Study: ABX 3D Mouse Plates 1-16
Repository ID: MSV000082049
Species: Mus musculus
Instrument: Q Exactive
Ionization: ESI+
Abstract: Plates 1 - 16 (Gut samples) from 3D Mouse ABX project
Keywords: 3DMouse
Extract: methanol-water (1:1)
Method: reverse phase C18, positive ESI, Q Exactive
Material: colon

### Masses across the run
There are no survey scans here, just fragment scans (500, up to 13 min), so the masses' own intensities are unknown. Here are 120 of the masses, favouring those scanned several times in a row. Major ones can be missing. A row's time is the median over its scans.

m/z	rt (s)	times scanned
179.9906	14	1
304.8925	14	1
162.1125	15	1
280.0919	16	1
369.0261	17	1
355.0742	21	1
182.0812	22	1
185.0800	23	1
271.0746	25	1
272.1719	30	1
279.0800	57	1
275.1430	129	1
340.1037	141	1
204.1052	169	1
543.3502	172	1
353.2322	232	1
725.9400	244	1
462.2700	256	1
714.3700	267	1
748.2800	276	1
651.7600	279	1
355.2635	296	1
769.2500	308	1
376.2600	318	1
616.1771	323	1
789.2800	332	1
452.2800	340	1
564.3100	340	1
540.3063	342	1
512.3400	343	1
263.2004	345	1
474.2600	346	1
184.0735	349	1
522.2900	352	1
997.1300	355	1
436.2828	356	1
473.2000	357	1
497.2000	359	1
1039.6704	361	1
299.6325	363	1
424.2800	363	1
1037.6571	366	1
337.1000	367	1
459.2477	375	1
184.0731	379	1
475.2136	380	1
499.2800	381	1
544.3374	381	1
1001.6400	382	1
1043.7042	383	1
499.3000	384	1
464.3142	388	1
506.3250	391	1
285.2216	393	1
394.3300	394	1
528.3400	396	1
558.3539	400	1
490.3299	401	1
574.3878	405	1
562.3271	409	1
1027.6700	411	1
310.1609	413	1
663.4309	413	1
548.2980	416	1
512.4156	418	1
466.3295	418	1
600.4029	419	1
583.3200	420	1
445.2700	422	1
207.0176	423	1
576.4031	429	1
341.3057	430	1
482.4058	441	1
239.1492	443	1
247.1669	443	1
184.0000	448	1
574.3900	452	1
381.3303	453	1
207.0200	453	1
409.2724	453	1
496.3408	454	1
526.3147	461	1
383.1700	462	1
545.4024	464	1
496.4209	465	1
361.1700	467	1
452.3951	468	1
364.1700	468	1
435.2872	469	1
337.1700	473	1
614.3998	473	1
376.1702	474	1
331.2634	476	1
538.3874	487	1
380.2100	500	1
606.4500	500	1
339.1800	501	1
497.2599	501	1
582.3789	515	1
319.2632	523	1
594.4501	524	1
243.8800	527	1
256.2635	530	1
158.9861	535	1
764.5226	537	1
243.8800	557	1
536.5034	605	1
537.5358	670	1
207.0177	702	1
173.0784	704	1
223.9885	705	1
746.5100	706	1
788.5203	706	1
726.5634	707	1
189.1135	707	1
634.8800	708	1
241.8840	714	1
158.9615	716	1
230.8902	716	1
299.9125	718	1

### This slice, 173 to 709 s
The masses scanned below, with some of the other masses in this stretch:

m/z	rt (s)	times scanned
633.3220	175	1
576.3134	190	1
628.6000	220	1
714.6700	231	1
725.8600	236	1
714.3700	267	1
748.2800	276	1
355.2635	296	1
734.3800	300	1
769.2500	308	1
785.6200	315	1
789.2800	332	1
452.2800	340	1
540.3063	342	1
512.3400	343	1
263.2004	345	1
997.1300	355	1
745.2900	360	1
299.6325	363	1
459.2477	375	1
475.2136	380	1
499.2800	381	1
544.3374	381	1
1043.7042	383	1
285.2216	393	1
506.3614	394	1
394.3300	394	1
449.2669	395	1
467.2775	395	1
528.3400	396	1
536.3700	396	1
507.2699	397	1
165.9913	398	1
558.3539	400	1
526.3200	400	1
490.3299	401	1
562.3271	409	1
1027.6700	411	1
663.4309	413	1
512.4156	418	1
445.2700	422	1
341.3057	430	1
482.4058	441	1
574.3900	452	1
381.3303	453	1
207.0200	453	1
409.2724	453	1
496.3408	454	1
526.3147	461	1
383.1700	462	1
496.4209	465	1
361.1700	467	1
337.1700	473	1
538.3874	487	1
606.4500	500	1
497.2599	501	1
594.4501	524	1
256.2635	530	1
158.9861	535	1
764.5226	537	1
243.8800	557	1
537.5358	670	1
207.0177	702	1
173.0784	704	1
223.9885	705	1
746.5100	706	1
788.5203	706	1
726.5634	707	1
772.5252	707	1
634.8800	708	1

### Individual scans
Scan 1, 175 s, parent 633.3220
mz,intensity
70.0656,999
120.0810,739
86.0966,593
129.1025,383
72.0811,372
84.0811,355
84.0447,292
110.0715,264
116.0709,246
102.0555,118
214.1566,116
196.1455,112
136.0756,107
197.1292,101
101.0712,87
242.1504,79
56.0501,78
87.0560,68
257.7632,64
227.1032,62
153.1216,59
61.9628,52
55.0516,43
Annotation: Ion formula C30H45N6O9+; adduct and structure open. A better scan would help confirm this.
Peaks:
  m/z 242.1504 C11H20N3O3+
  m/z 227.1032 C10H15N2O4+
  m/z 197.1292 C10H17N2O2+
  m/z 196.1455 C10H18N3O+
  m/z 136.0756 C8H10NO+
  m/z 129.1025 C6H13N2O+
  m/z 120.0810 C8H10N+
  m/z 116.0709 C5H10NO2+
  m/z 110.0715 C5H8N3+
  m/z 102.0555 C4H8NO2+
  m/z 101.0712 C4H9N2O+
  m/z 87.0560 C3H7N2O+
  m/z 86.0966 C5H12N+
  m/z 84.0811 C5H10N+
  m/z 84.0447 C4H6NO+
  m/z 72.0811 C4H10N+
  m/z 70.0656 C4H8N+
  m/z 56.0501 C3H6N+

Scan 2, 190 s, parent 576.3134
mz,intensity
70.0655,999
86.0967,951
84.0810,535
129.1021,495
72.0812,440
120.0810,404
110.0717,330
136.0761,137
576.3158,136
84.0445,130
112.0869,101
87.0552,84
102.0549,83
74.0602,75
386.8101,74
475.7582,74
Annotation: Ion formula probably C25H44N5O10+. The selected precursor is its M+2 isotope peak.

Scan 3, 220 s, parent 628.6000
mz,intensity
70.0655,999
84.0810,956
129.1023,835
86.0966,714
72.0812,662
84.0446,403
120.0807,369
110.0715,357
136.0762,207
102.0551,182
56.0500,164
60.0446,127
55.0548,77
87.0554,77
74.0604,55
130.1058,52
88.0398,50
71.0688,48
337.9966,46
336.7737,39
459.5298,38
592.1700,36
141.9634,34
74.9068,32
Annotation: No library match. No confident formula. Low-mass fragments fit 136.0762 C8H10NO+, 129.1023 C6H13N2O+, 120.0807 C8H10N+, 110.0715 C5H8N3+, 102.0551 C4H8NO2+, 88.0398 C3H6NO2+, 87.0554 C3H7N2O+, 86.0966 C5H12N+, 84.0810 C5H10N+, 84.0446 C4H6NO+, 74.0604 C3H8NO+, 72.0812 C4H10N+, 70.0655 C4H8N+, 60.0446 C2H6NO+, 56.0500 C3H6N+, 55.0548 C4H7+. Commonly read as 136.0762 (tyrosine immonium), 120.0807 (phenylalanine immonium), 110.0715 (histidine immonium), though other structures fit.

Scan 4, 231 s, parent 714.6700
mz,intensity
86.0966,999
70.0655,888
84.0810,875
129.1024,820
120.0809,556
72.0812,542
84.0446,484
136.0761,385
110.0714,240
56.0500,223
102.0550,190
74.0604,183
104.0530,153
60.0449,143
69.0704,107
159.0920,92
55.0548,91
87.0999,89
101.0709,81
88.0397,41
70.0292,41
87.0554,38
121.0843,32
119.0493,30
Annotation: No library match. Formula candidates: C42H88N3O5+ 0.25. Low-mass fragments fit 159.0920 C10H11N2+, 136.0761 C8H10NO+, 129.1024 C6H13N2O+, 120.0809 C8H10N+, 110.0714 C5H8N3+, 102.0550 C4H8NO2+, 101.0709 C4H9N2O+, 86.0966 C5H12N+, 84.0810 C5H10N+, 84.0446 C4H6NO+, 74.0604 C3H8NO+, 72.0812 C4H10N+, 70.0655 C4H8N+, 69.0704 C5H9+, 60.0449 C2H6NO+, 56.0500 C3H6N+, 55.0548 C4H7+. Commonly read as 136.0761 (tyrosine immonium), 120.0809 (phenylalanine immonium), 110.0714 (histidine immonium), though other structures fit.

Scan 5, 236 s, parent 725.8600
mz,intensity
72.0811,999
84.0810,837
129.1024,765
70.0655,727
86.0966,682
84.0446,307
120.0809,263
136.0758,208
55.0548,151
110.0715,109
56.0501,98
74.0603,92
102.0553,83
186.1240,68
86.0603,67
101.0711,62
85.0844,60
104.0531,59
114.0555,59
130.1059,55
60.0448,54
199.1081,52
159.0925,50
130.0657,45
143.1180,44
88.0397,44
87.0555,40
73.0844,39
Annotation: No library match. No confident formula. Low-mass fragments fit 159.0925 C10H11N2+, 136.0758 C8H10NO+, 129.1024 C6H13N2O+, 120.0809 C8H10N+, 114.0555 C5H8NO2+, 110.0715 C5H8N3+, 102.0553 C4H8NO2+, 101.0711 C4H9N2O+, 86.0966 C5H12N+, 86.0603 C4H8NO+, 84.0810 C5H10N+, 84.0446 C4H6NO+, 74.0603 C3H8NO+, 72.0811 C4H10N+, 70.0655 C4H8N+, 60.0448 C2H6NO+, 56.0501 C3H6N+, 55.0548 C4H7+. Commonly read as 136.0758 (tyrosine immonium), 120.0809 (phenylalanine immonium), 86.0966 (leucine or isoleucine immonium), though other structures fit.

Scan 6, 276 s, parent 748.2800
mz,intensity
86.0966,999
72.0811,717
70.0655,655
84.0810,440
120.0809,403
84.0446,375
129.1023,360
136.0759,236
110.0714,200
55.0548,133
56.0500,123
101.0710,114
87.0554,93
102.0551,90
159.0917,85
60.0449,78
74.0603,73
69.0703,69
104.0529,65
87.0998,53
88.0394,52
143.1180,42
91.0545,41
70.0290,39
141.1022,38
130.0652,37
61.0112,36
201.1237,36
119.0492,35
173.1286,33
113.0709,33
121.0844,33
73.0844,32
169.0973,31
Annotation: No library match. No confident formula. Low-mass fragments fit 159.0917 C10H11N2+, 136.0759 C8H10NO+, 129.1023 C6H13N2O+, 120.0809 C8H10N+, 110.0714 C5H8N3+, 102.0551 C4H8NO2+, 101.0710 C4H9N2O+, 88.0394 C3H6NO2+, 87.0554 C3H7N2O+, 86.0966 C5H12N+, 84.0810 C5H10N+, 84.0446 C4H6NO+, 74.0603 C3H8NO+, 72.0811 C4H10N+, 70.0655 C4H8N+, 69.0703 C5H9+, 60.0449 C2H6NO+, 56.0500 C3H6N+, 55.0548 C4H7+. Commonly read as 136.0759 (tyrosine immonium), 120.0809 (phenylalanine immonium), 110.0714 (histidine immonium), though other structures fit.

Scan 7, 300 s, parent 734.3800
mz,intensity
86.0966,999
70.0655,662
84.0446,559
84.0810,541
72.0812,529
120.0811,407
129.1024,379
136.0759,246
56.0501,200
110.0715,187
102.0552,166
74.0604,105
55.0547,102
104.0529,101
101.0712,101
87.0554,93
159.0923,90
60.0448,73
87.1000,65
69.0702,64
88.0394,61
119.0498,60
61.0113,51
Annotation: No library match. No confident formula. Low-mass fragments fit 159.0923 C10H11N2+, 136.0759 C8H10NO+, 129.1024 C6H13N2O+, 120.0811 C8H10N+, 110.0715 C5H8N3+, 102.0552 C4H8NO2+, 101.0712 C4H9N2O+, 88.0394 C3H6NO2+, 87.0554 C3H7N2O+, 86.0966 C5H12N+, 84.0810 C5H10N+, 84.0446 C4H6NO+, 74.0604 C3H8NO+, 72.0812 C4H10N+, 70.0655 C4H8N+, 69.0702 C5H9+, 60.0448 C2H6NO+, 56.0501 C3H6N+, 55.0547 C4H7+. Commonly read as 136.0759 (tyrosine immonium), 120.0811 (phenylalanine immonium), 110.0715 (histidine immonium), though other structures fit.

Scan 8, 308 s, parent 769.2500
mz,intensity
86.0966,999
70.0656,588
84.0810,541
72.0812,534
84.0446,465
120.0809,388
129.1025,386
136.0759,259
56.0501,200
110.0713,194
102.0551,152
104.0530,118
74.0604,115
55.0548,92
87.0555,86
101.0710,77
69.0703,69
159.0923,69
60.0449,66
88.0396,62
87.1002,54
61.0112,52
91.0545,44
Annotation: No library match. No confident formula. Low-mass fragments fit 159.0923 C10H11N2+, 136.0759 C8H10NO+, 129.1025 C6H13N2O+, 120.0809 C8H10N+, 110.0713 C5H8N3+, 102.0551 C4H8NO2+, 101.0710 C4H9N2O+, 88.0396 C3H6NO2+, 87.0555 C3H7N2O+, 86.0966 C5H12N+, 84.0810 C5H10N+, 84.0446 C4H6NO+, 74.0604 C3H8NO+, 72.0812 C4H10N+, 70.0656 C4H8N+, 69.0703 C5H9+, 60.0449 C2H6NO+, 56.0501 C3H6N+, 55.0548 C4H7+. Commonly read as 136.0759 (tyrosine immonium), 120.0809 (phenylalanine immonium), 110.0713 (histidine immonium), though other structures fit.

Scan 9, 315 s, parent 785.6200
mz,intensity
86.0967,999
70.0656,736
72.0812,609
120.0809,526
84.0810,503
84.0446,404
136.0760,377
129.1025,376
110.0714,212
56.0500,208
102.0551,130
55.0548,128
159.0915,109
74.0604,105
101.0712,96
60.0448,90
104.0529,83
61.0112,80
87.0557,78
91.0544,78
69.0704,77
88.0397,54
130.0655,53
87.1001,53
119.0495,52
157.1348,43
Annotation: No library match. No confident formula. Low-mass fragments fit 159.0915 C10H11N2+, 136.0760 C8H10NO+, 130.0655 C9H8N+, 129.1025 C6H13N2O+, 120.0809 C8H10N+, 110.0714 C5H8N3+, 102.0551 C4H8NO2+, 101.0712 C4H9N2O+, 91.0544 C7H7+, 88.0397 C3H6NO2+, 87.0557 C3H7N2O+, 86.0967 C5H12N+, 84.0810 C5H10N+, 84.0446 C4H6NO+, 74.0604 C3H8NO+, 72.0812 C4H10N+, 70.0656 C4H8N+, 69.0704 C5H9+, 60.0448 C2H6NO+, 56.0500 C3H6N+, 55.0548 C4H7+. Commonly read as 136.0760 (tyrosine immonium), 120.0809 (phenylalanine immonium), 110.0714 (histidine immonium), though other structures fit.

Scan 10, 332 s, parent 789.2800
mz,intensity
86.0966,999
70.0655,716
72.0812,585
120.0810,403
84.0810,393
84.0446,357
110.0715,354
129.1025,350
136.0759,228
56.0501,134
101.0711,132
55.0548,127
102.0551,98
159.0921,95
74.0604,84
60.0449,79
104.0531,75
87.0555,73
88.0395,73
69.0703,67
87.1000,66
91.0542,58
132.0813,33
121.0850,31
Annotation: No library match. No confident formula. Low-mass fragments fit 159.0921 C10H11N2+, 136.0759 C8H10NO+, 129.1025 C6H13N2O+, 120.0810 C8H10N+, 110.0715 C5H8N3+, 102.0551 C4H8NO2+, 101.0711 C4H9N2O+, 91.0542 C7H7+, 88.0395 C3H6NO2+, 87.0555 C3H7N2O+, 86.0966 C5H12N+, 84.0810 C5H10N+, 84.0446 C4H6NO+, 74.0604 C3H8NO+, 72.0812 C4H10N+, 70.0655 C4H8N+, 69.0703 C5H9+, 60.0449 C2H6NO+, 56.0501 C3H6N+, 55.0548 C4H7+. Commonly read as 136.0759 (tyrosine immonium), 120.0810 (phenylalanine immonium), 110.0715 (histidine immonium), though other structures fit.

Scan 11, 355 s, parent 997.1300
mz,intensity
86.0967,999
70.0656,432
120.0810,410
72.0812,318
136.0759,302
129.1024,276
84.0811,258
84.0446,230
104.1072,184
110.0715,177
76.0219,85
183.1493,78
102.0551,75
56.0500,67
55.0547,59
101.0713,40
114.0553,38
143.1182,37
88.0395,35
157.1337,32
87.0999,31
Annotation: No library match. No confident formula. Low-mass fragments fit 136.0759 C8H10NO+, 129.1024 C6H13N2O+, 120.0810 C8H10N+, 110.0715 C5H8N3+, 104.1072 C5H14NO+, 102.0551 C4H8NO2+, 86.0967 C5H12N+, 84.0811 C5H10N+, 84.0446 C4H6NO+, 72.0812 C4H10N+, 70.0656 C4H8N+, 56.0500 C3H6N+, 55.0547 C4H7+. Commonly read as 136.0759 (tyrosine immonium), 120.0810 (phenylalanine immonium), 110.0715 (histidine immonium), though other structures fit.

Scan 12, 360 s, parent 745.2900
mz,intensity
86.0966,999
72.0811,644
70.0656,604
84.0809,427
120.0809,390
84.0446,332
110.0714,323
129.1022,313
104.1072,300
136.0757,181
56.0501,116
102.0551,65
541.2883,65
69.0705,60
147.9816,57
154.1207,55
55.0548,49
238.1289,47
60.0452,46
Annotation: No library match. Formula candidates: C28H50N4O17P+ 0.27. Low-mass fragments fit 120.0809 C8H10N+, 110.0714 C5H8N3+, 104.1072 C5H14NO+, 102.0551 C4H8NO2+, 86.0966 C5H12N+, 84.0809 C5H10N+, 84.0446 C4H6NO+, 72.0811 C4H10N+, 70.0656 C4H8N+, 69.0705 C5H9+, 56.0501 C3H6N+. Commonly read as 120.0809 (phenylalanine immonium), 110.0714 (histidine immonium), 104.1072 (choline), though other structures fit.

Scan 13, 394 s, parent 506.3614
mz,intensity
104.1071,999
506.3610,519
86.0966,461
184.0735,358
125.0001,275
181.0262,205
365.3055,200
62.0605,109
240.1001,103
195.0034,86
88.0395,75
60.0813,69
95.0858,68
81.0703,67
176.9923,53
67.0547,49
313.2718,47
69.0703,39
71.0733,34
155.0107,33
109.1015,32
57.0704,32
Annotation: Likely formula C26H52NO6P ([M+H]+, ion C26H53NO6P+).
Peaks:
  m/z 506.3610 precursor
  m/z 365.3055 C23H41O3+
  m/z 240.1001 C8H19NO5P+
  m/z 184.0735 C5H15NO4P+
  m/z 181.0262 C5H10O5P+
  m/z 125.0001 C2H6O4P+
  m/z 104.1071 C5H14NO+
  m/z 95.0858 C7H11+
  m/z 88.0395 C3H6NO2+
  m/z 86.0966 C5H12N+
  m/z 81.0703 C6H9+
  m/z 67.0547 C5H7+
  m/z 62.0605 C2H8NO+
  m/z 60.0813 C3H10N+

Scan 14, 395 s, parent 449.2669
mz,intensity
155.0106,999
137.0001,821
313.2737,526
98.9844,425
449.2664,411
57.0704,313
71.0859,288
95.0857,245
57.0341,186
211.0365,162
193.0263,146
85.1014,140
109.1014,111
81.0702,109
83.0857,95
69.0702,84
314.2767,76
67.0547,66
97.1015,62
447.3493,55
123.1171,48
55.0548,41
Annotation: Likely formula C22H41O7P ([M+H]+, ion C22H42O7P+). Another ion of the same compound would help confirm this.
Peaks:
  m/z 449.2664 precursor
  m/z 313.2737 C19H37O3+
  m/z 211.0365 C6H12O6P+
  m/z 193.0263 C6H10O5P+
  m/z 155.0106 C3H8O5P+
  m/z 137.0001 C3H6O4P+
  m/z 123.1171 C9H15+
  m/z 109.1014 C8H13+
  m/z 98.9844 H4O4P+
  m/z 97.1015 C7H13+
  m/z 95.0857 C7H11+
  m/z 85.1014 C6H13+
  m/z 83.0857 C6H11+
  m/z 81.0702 C6H9+
  m/z 71.0859 C5H11+
  m/z 69.0702 C5H9+
  m/z 67.0547 C5H7+
  m/z 57.0704 C4H9+
  m/z 57.0341 C3H5O+
  m/z 55.0548 C4H7+

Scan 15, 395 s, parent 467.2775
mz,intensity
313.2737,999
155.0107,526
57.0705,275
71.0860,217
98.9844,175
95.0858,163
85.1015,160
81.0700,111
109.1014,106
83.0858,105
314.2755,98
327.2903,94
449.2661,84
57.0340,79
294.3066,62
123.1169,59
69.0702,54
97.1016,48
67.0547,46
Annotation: Ion formula probably C22H44O8P+.
Peaks:
  m/z 449.2661 C22H42O7P+ (loss of H2O)
  m/z 327.2903 C20H39O3+
  m/z 313.2737 C19H37O3+
  m/z 155.0107 C3H8O5P+
  m/z 123.1169 C9H15+
  m/z 109.1014 C8H13+
  m/z 98.9844 H4O4P+
  m/z 97.1016 C7H13+
  m/z 95.0858 C7H11+
  m/z 85.1015 C6H13+
  m/z 83.0858 C6H11+
  m/z 81.0700 C6H9+
  m/z 71.0860 C5H11+
  m/z 69.0702 C5H9+
  m/z 67.0547 C5H7+
  m/z 57.0705 C4H9+
  m/z 57.0340 C3H5O+

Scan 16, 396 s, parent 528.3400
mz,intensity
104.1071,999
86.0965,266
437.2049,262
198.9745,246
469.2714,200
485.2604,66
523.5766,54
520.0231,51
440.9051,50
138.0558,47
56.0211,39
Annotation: A weak lead: LPC O-18:2, C26H52NO6P, [M+Na]+. Another ion of the same compound would help confirm this.
Peaks:
  m/z 469.2714 C23H43NaO6P+ (loss of C3H9N)
  m/z 138.0558 C7H8NO2+
  m/z 104.1071 C5H14NO+
  m/z 86.0965 C5H12N+

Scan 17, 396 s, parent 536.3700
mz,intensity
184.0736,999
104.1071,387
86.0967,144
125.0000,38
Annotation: Fragments are those of a lysophosphatidylcholine. Mass fits LPC 19:1, C27H54NO7P, as [M+H]+.
Peaks:
  m/z 184.0736 C5H15NO4P+
  m/z 104.1071 C5H14NO+
  m/z 86.0967 C5H12N+

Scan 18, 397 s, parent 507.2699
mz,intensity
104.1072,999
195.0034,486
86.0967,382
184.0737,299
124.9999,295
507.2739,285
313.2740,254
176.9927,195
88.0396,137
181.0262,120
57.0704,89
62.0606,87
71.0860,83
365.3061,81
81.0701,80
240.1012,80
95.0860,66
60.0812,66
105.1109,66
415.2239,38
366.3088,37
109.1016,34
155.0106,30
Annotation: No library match. No confident formula. Low-mass fragments fit 104.1072 C5H14NO+, 95.0860 C7H11+, 88.0396 C3H6NO2+, 86.0967 C5H12N+, 81.0701 C6H9+, 71.0860 C5H11+, 62.0606 C2H8NO+, 60.0812 C3H10N+, 57.0704 C4H9+. Commonly read as 104.1072 (choline), though other structures fit.

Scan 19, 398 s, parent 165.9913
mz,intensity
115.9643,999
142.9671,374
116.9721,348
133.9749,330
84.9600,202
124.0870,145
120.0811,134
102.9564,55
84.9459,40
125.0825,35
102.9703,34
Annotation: Likely inorganic or metal-containing ion.

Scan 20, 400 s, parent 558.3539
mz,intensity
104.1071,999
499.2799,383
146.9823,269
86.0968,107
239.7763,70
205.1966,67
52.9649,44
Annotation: Elutes with scan 17, and together they fit one molecule, C27H54NO7P, as [M+H]+ there and [M+Na]+ here. A weak lead: LPC 19:1, C27H54NO7P, [M+Na]+.
Peaks:
  m/z 499.2799 C24H45NaO7P+ (loss of C3H9N)
  m/z 146.9823 C2H5NaO4P+
  m/z 104.1071 C5H14NO+
  m/z 86.0968 C5H12N+

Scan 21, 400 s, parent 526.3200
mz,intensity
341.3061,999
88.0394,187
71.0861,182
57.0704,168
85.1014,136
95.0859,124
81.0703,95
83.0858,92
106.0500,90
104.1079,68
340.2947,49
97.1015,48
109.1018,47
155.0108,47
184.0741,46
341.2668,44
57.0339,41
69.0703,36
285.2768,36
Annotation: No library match. No confident formula. Low-mass fragments fit 106.0500 C3H8NO3+, 104.1079 C5H14NO+, 95.0859 C7H11+, 88.0394 C3H6NO2+, 85.1014 C6H13+, 83.0858 C6H11+, 81.0703 C6H9+, 71.0861 C5H11+, 57.0704 C4H9+.

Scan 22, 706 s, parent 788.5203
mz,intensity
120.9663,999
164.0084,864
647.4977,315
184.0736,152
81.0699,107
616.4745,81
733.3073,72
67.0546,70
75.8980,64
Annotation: Ion formula C43H76NNaO8P+; adduct and structure open.

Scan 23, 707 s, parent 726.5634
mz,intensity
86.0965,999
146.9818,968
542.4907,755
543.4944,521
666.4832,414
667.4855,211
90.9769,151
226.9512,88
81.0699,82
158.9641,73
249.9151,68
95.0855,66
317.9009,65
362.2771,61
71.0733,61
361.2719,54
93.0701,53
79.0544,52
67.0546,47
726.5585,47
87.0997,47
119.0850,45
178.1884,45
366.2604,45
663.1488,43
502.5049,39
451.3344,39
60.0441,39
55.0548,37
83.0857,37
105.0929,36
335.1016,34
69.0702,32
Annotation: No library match. No confident formula. Low-mass fragments fit 95.0855 C7H11+, 93.0701 C7H9+, 86.0965 C5H12N+, 81.0699 C6H9+, 79.0544 C6H7+. Commonly read as 86.0965 (leucine or isoleucine immonium), though other structures fit.

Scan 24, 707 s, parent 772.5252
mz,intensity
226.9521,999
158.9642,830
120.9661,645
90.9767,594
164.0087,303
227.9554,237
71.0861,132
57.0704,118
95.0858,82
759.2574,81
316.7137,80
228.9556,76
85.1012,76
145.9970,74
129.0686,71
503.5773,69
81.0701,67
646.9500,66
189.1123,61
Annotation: Ion formula probably C43H76NNaO7P+. A better scan would help confirm this. Some main peaks are unassigned, so the spectrum may be mixed.

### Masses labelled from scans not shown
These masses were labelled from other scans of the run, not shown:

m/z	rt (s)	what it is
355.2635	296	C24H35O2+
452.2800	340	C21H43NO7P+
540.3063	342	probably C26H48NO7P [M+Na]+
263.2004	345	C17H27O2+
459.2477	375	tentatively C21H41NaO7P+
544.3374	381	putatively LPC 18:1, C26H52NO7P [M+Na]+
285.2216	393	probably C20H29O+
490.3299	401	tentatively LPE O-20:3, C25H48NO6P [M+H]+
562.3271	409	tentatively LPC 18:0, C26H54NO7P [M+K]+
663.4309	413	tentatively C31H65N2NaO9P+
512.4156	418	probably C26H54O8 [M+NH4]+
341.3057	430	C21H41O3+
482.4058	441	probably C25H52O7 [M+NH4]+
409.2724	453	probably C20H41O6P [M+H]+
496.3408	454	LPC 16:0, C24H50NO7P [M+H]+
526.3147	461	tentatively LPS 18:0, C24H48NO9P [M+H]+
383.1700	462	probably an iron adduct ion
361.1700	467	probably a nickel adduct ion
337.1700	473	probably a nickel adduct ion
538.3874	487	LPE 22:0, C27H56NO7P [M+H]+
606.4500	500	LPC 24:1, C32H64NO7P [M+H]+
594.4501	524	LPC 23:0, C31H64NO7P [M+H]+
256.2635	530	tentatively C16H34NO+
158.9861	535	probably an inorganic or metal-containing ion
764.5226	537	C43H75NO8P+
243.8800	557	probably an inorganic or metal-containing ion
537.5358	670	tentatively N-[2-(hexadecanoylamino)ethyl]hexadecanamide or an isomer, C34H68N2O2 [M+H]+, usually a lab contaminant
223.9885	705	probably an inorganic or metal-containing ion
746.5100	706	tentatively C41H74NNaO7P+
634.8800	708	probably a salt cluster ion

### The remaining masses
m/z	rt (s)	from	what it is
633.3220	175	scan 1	probably C30H45N6O9+
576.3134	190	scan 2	perhaps an isotope peak of C25H44N5O10+
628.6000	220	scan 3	unlabelled
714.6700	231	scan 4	unlabelled
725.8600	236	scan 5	unlabelled
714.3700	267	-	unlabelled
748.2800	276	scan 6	unlabelled
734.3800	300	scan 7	unlabelled
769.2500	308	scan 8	unlabelled
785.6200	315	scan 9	unlabelled
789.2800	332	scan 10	unlabelled
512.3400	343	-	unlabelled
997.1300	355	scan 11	unlabelled
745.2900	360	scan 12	unlabelled
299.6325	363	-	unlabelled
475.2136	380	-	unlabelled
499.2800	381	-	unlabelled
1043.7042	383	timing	probably [2M+H]+ of the molecule that gives 544.3374 (putatively LPC 18:1)
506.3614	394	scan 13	probably C26H52NO6P [M+H]+
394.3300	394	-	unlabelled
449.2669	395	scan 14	probably C22H41O7P [M+H]+
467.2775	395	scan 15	tentatively C22H44O8P+
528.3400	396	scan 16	tentatively LPC O-18:2, C26H52NO6P [M+Na]+
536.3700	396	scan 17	LPC 19:1, C27H54NO7P [M+H]+
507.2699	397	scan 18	unlabelled
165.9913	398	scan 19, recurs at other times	probably an inorganic or metal-containing ion (perhaps background, or a peak's tail)
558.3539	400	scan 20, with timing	probably [M+Na]+ of the molecule that gives 536.3700 (LPC 19:1)
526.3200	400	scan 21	unlabelled
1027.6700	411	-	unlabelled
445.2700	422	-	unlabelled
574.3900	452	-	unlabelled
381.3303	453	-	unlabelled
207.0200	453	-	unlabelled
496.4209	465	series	probably a PEG-type polymer or detergent, one of a series 44.026 Da apart in neutral mass
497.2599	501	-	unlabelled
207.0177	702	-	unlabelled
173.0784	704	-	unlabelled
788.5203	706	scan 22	probably C43H76NNaO8P+
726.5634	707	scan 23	unlabelled
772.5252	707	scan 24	tentatively C43H76NNaO7P+ (the spectrum may be mixed)

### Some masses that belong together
- At 381 s, 2 masses probably come from one molecule, putatively LPC 18:1 (C26H52NO7P): 544.3374 [M+Na]+ and 1043.7042 [2M+H]+.
- At 396 s, 2 masses probably come from one molecule, LPC 19:1 (C27H54NO7P): 536.3700 [M+H]+ and 558.3539 [M+Na]+.